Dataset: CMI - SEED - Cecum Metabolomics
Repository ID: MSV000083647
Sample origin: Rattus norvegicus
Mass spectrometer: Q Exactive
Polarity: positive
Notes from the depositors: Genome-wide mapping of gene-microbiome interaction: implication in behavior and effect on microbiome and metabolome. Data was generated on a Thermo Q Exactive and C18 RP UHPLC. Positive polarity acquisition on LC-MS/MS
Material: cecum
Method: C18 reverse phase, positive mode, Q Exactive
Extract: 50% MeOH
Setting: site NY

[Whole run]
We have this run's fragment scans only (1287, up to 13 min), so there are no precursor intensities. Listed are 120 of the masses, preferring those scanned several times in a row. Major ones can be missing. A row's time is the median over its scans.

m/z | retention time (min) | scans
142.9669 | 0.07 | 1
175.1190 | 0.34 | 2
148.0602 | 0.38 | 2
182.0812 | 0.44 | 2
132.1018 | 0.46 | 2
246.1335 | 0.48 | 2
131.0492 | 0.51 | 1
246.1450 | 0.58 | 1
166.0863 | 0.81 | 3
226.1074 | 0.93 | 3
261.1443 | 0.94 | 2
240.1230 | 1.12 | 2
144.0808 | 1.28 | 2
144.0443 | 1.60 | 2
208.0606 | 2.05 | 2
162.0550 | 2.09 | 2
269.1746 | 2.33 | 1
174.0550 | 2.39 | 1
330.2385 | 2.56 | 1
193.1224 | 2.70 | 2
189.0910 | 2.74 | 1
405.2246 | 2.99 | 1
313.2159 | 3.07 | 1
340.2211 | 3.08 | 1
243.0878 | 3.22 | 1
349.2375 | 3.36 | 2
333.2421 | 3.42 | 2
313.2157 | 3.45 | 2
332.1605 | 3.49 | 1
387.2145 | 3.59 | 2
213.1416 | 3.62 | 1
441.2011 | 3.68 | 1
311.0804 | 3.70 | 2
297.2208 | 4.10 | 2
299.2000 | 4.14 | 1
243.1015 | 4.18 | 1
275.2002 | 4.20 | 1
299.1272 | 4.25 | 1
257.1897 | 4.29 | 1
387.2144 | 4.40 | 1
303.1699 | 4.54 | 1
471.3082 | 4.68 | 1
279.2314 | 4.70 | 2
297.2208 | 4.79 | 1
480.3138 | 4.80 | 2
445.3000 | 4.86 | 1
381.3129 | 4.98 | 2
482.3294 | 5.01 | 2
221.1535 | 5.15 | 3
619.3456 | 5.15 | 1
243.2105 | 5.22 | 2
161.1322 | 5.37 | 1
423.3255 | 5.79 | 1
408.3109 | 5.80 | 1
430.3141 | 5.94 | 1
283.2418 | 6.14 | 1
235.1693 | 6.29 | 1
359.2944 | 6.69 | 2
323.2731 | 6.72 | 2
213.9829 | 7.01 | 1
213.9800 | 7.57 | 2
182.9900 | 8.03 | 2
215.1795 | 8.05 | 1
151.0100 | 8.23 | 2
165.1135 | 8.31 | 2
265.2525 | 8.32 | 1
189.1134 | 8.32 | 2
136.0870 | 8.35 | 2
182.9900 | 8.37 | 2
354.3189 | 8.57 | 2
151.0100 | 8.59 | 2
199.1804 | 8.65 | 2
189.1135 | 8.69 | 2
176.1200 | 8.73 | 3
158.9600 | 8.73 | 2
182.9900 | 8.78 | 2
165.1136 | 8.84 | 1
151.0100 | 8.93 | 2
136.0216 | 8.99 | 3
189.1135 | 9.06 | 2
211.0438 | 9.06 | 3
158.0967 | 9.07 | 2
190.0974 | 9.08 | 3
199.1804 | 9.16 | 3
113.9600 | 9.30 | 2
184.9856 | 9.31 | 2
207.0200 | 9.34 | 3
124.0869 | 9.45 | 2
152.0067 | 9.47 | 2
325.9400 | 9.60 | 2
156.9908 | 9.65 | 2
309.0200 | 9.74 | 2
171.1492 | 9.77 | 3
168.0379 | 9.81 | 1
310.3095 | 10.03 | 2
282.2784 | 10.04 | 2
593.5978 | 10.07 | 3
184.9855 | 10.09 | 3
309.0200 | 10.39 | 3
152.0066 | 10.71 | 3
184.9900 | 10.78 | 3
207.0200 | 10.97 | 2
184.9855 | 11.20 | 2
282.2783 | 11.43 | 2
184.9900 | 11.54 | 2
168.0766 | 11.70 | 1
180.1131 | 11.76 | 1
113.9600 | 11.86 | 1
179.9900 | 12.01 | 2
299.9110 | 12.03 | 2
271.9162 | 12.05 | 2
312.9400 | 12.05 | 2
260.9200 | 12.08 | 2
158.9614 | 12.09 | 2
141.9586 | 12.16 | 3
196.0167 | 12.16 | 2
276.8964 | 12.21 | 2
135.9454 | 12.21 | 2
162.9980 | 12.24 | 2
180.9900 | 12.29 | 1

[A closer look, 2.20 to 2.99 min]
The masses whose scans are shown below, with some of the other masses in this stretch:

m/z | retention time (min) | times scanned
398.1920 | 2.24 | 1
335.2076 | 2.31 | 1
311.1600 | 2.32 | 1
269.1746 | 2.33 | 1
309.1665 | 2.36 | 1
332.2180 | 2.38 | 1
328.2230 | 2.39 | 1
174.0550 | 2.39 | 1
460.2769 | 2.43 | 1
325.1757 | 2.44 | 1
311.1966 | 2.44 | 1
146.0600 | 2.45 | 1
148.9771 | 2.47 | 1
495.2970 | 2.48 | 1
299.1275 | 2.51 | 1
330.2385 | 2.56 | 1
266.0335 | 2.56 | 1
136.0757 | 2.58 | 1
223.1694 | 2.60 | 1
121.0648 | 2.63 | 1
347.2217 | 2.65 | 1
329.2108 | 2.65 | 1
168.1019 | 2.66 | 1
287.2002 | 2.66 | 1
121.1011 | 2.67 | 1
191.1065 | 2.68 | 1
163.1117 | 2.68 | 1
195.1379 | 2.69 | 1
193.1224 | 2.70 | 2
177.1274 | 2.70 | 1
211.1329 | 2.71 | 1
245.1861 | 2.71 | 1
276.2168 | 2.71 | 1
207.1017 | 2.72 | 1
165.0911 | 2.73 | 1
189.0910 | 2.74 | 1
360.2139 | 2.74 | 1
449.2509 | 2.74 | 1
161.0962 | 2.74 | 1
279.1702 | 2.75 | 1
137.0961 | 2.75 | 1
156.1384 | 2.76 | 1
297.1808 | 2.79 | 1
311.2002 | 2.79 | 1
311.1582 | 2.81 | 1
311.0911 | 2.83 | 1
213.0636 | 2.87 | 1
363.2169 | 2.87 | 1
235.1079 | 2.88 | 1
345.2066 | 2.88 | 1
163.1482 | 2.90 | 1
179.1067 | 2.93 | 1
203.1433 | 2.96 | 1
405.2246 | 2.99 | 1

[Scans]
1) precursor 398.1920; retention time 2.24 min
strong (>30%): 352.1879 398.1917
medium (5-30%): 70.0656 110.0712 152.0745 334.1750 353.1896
Losses from the precursor: CH2O2 + H2O to 334.1750. Fragments with one fitting formula: 110.0712 C5H8N3+, 70.0656 C4H8N+. Formula candidates: C18H28N3O7+, score 0.70. Top candidate: [M+H]+ of C18H27N3O7. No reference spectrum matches.

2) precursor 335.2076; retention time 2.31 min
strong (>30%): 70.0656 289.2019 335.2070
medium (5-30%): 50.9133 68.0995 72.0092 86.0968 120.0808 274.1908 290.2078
Losses from the precursor: CH2O2 to 289.2019. Formula candidates: C17H27N4O3+, score 0.87. Top candidate: [M+H]+ of C17H26N4O3. If C17H27N4O3+: fragments: 289.2019 C16H25N4O+, 70.0656 C4H8N+. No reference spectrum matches.

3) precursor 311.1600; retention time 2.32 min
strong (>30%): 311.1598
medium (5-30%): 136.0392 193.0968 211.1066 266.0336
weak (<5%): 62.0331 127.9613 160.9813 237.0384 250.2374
Tentative composition C15H23N2O5+. This scan alone may not settle the call.

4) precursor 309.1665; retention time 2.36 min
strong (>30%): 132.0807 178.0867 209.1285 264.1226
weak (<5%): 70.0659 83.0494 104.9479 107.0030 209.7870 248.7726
Formula: undetermined. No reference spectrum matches.

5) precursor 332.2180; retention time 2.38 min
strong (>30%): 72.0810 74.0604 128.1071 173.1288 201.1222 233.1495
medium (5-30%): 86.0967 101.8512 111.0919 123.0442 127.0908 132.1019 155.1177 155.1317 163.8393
Fragments: 233.1495 C10H21N2O4+, 173.1288 C8H17N2O2+, 74.0604 C3H8NO+, 72.0810 C4H10N+. C15H30N3O5+; most likely C15H29N3O5 as [M+H]+. No structure assigned.
Possible structures for C15H29N3O5 [M+H]+ (probability):
- Val-Thr-Leu, CC(C)CC(NC(=O)C(NC(=O)C(N)C(C)C)C(C)O)C(=O)O (0.16)
- Val-Thr-Ile, CCC(C)C(NC(=O)C(NC(=O)C(N)C(C)C)C(C)O)C(=O)O (0.06)
- none of these (0.78)

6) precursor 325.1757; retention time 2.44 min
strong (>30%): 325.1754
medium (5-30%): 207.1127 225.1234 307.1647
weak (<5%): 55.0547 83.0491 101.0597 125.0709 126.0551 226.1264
Losses from the precursor: H2O to 307.1647. Tentative composition C16H25N2O5+. This scan alone may not settle the call.

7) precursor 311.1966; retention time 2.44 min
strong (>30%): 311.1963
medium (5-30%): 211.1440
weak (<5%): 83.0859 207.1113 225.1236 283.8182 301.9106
C16H27N2O4+; most likely C16H26N2O4 as [M+H]+. No structure assigned. This scan alone may not settle the call.

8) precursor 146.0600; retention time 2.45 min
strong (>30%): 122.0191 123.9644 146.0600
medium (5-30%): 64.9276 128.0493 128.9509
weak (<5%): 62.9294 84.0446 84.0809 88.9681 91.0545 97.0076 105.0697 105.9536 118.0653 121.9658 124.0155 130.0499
Losses from the precursor: H2O to 128.0493. Fragments: 128.0493 C9H6N+, 118.0653 C8H8N+. Ion formula C9H8NO+; adduct and structure open.

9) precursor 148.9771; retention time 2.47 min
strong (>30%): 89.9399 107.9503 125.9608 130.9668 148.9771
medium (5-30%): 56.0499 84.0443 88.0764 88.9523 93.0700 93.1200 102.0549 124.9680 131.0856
Probably not a sample metabolite as such: iron adduct ion, FeC2H7NO3+.

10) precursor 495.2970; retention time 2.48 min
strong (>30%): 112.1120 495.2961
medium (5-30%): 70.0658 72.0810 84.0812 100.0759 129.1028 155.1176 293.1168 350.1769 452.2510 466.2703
Fragments: 112.1120 C7H14N+, 84.0812 C5H10N+. C28H39N4O4+; most likely C28H38N4O4 as [M+H]+. No structure assigned.
Possible structures for C28H38N4O4 [M+H]+ (probability):
- O=C1CC2NCCCNCCCCN(CCCN1)C(=O)CCc1ccc(O)c(c1)Oc1ccc2cc1 (in silico) (0.13)
- O=C1CC(c2ccc(O)cc2)NCCCNCCCCN(C(=O)C=Cc2ccc(O)cc2)CCCN1 (0.03)
- none of these (0.84)

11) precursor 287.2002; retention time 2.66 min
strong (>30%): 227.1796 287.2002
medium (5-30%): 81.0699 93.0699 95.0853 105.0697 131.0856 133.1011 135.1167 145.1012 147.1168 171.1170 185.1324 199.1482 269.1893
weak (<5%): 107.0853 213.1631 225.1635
Assigned ions: 269.1893 C19H25O+, 227.1796 C17H23+, 95.0853 C7H11+. Ion formula C19H27O2+; adduct and structure open.

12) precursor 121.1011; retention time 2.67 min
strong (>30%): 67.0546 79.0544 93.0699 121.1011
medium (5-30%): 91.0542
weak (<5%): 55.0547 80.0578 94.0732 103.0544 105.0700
Peaks explained: 93.0699 C7H9+, 91.0542 C7H7+, 79.0544 C6H7+, 67.0546 C5H7+, 55.0547 C4H7+. Ion formula C9H13+; adduct and structure open.

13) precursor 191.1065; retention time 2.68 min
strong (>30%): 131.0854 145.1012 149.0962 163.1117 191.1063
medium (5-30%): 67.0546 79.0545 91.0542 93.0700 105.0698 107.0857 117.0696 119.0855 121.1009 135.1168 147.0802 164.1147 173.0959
Assigned product ions: 173.0959 C12H13O+, 163.1117 C11H15O+, 149.0962 C10H13O+, 145.1012 C11H13+, 135.1168 C10H15+, 131.0854 C10H11+. Ion formula C12H15O2+; adduct and structure open. May be an in-source fragment.

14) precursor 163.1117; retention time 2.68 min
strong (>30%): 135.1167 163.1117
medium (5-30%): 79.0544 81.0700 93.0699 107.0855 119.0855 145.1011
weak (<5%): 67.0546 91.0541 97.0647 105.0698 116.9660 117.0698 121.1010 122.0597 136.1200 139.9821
Assigned product ions: 145.1011 C11H13+, 135.1167 C10H15+, 119.0855 C9H11+, 107.0855 C8H11+, 93.0699 C7H9+, 79.0544 C6H7+. Ion formula C11H15O+; adduct and structure open.

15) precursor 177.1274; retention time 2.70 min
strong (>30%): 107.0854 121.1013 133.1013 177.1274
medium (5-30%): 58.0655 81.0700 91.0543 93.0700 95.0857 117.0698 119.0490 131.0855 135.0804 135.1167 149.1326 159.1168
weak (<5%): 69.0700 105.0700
Fragments: 159.1168 C12H15+, 135.1167 C10H15+, 133.1013 C10H13+, 121.1013 C9H13+, 107.0854 C8H11+, 91.0543 C7H7+. Ion formula C12H17O+; adduct and structure open.

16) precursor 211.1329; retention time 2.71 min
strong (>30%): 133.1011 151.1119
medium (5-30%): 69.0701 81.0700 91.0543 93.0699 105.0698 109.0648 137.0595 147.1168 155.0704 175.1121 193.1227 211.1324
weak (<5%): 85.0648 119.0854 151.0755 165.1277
Peaks explained: 193.1227 C12H17O2+, 155.0704 C8H11O3+, 151.1119 C10H15O+, 147.1168 C11H15+, 133.1011 C10H13+, 91.0543 C7H7+. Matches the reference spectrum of Jasmonic acid. Formula C12H18O3, ion [M+H]+, structure CCC=CCC1C(=O)CCC1CC(=O)O.

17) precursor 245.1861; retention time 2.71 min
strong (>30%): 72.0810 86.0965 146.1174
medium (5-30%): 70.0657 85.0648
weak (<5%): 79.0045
Assigned product ions: 86.0965 C5H12N+, 72.0810 C4H10N+. C12H25N2O3+; most likely C12H24N2O3 as [M+H]+. No structure assigned.

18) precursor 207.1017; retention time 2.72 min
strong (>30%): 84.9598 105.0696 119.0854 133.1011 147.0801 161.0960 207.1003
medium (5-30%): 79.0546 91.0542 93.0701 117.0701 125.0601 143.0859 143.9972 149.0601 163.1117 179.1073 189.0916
Peaks explained: 161.0960 C11H13O+, 133.1011 C10H13+, 119.0854 C9H11+, 105.0696 C8H9+. Ion formula C12H15O3+; adduct and structure open.
Possible structures for C12H14O3 [M+H]+ (probability):
- 4-methyl-2-oxatricyclo[6.3.1.04,12]dodec-7-ene-3,9-dione, CC12CCC=C3C(=O)CCC(OC1=O)C32 (0.08)
- 3a,4,5,6,9,10-hexahydro-1H-benzo[d][1]benzofuran-2,8-dione, O=C1C=C2CCCC3OC(=O)CC23CC1 (0.08)
- CC12CCC(=O)C1C1(C=CC(=O)O1)CC2 (0.06)
- none of these (0.78)

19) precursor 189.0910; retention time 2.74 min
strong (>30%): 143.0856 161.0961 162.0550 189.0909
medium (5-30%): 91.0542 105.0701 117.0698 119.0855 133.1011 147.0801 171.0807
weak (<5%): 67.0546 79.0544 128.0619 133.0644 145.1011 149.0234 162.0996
Assigned product ions: 171.0807 C12H11O+, 161.0961 C11H13O+, 143.0856 C11H11+, 133.1011 C10H13+, 105.0701 C8H9+, 91.0542 C7H7+. Ion formula C12H13O2+; adduct and structure open.
Possible structures for C12H14O3 [M+H-H2O]+ (probability):
- 7-(5-oxocyclopenten-1-yl)hept-5-ynoic acid, O=C(O)CCCC#CCC1=CCCC1=O (0.07)
- 9-butylidene-8,10-dioxatricyclo[4.3.1.01,6]dec-4-en-7-one, CCCC=C1OC(=O)C23C=CCCC12O3 (0.03)
- none of these (0.90)

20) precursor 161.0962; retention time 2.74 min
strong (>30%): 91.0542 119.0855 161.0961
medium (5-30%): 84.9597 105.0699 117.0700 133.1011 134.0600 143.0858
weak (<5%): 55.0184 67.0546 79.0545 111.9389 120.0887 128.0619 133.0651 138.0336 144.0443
Assigned ions: 119.0855 C9H11+, 105.0699 C8H9+, 91.0542 C7H7+. Ion formula C11H13O+; adduct and structure open.

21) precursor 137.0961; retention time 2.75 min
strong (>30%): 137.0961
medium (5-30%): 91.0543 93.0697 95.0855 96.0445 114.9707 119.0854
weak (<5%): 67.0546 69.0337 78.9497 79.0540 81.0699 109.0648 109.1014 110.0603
Fragments: 119.0854 C9H11+, 95.0855 C7H11+, 93.0697 C7H9+, 91.0543 C7H7+, 81.0699 C6H9+, 67.0546 C5H7+. Ion formula C9H13O+; adduct and structure open.

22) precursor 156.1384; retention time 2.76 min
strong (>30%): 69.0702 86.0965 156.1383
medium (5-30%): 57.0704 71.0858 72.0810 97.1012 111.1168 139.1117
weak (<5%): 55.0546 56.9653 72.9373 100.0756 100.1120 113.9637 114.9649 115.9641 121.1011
Ion formula C9H18NO+; adduct and structure open.

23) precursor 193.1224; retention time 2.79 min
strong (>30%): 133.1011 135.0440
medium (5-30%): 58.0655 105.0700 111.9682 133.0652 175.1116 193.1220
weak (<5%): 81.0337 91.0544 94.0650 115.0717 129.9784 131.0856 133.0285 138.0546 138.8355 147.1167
Comes out with scan 16, and the two masses fit one molecule, C12H18O3, as [M+H]+ there and [M+H-H2O]+ here. The ion is then C12H17O2+.
Possible structures for C12H16O2 [M+H]+ (probability):
- CC(=O)OC1CC2CC1C1CC=CC21 (0.21)
- C=C(C)C1C=CC2(C)OC(=O)CC2C1 (0.06)
- none of these (0.73)

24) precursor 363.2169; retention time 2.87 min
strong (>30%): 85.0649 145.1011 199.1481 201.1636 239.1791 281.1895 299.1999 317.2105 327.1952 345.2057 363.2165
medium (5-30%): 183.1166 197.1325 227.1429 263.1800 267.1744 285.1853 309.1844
Peaks explained: 345.2057 C21H29O4+, 317.2105 C20H29O3+, 85.0649 C5H9O+. Ion formula C21H31O5+; adduct and structure open.

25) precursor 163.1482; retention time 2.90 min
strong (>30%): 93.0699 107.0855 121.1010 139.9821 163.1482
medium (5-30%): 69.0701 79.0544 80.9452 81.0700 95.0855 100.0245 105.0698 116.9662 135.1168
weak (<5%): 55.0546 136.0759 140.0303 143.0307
Fragments: 121.1010 C9H13+, 107.0855 C8H11+, 93.0699 C7H9+, 81.0700 C6H9+. Ion formula C12H19+; adduct and structure open.

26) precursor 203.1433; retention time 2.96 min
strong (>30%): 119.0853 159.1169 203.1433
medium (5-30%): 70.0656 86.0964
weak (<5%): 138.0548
Assigned ions: 159.1169 C12H15+, 119.0853 C9H11+. Ion formula C14H19O+; adduct and structure open.

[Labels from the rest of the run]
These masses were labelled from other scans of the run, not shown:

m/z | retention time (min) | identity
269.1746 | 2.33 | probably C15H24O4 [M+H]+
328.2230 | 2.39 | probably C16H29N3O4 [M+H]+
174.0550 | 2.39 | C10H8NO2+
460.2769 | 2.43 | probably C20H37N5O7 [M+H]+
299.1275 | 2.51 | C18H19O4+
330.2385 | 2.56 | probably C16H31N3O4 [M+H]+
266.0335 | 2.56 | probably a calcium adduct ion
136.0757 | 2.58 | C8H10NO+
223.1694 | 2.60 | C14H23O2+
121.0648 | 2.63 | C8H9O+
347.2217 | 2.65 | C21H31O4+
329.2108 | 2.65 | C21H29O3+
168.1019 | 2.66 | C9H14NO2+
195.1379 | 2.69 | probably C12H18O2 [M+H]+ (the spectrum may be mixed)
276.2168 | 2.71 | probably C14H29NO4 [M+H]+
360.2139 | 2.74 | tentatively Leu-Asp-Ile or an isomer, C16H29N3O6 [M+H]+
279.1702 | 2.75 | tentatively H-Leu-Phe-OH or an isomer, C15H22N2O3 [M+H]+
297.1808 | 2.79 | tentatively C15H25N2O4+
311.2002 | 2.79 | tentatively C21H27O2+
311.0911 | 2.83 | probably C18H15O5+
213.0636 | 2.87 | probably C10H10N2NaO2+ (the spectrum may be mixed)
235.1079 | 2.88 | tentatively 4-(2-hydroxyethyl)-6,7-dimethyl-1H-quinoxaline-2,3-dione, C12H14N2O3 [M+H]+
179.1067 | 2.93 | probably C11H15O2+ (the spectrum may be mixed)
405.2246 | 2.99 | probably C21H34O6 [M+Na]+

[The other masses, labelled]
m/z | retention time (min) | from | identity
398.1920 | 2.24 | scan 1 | unassigned
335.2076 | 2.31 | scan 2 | unassigned
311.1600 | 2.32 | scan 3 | tentatively C15H23N2O5+
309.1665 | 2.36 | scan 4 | unassigned
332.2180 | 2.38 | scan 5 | probably C15H29N3O5 [M+H]+
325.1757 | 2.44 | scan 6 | tentatively C16H25N2O5+
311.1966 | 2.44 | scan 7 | probably C16H26N2O4 [M+H]+
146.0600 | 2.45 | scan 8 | probably C9H8NO+
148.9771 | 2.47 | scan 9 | probably an iron adduct ion
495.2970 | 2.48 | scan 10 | probably C28H38N4O4 [M+H]+
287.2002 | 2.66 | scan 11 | C19H27O2+
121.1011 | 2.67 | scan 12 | C9H13+
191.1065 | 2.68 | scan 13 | C12H15O2+
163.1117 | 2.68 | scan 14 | C11H15O+
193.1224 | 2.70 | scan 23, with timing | probably [M+H-H2O]+ of the molecule that gives 211.1329 (putatively Jasmonic acid)
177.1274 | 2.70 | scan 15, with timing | probably [M+H-H2O]+ of the molecule that gives 195.1379 (C12H18O2)
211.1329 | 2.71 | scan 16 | putatively Jasmonic acid, C12H18O3 [M+H]+
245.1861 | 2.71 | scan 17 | probably C12H24N2O3 [M+H]+
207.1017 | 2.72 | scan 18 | C12H15O3+
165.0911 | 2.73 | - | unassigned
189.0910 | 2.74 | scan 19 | C12H13O2+
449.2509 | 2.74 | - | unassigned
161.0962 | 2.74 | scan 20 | C11H13O+
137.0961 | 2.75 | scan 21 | C9H13O+
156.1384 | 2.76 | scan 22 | C9H18NO+
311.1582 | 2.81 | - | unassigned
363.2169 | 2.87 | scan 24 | C21H31O5+
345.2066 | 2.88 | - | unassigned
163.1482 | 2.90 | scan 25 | C12H19+
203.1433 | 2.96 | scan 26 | C14H19O+

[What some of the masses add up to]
- At 2.69 min, 2 masses probably come from one molecule, C12H18O2: 195.1379 [M+H]+ and 177.1274 [M+H-H2O]+.
- At 2.71 min, 2 masses probably come from one molecule, putatively Jasmonic acid (C12H18O3): 211.1329 [M+H]+ and 193.1224 [M+H-H2O]+.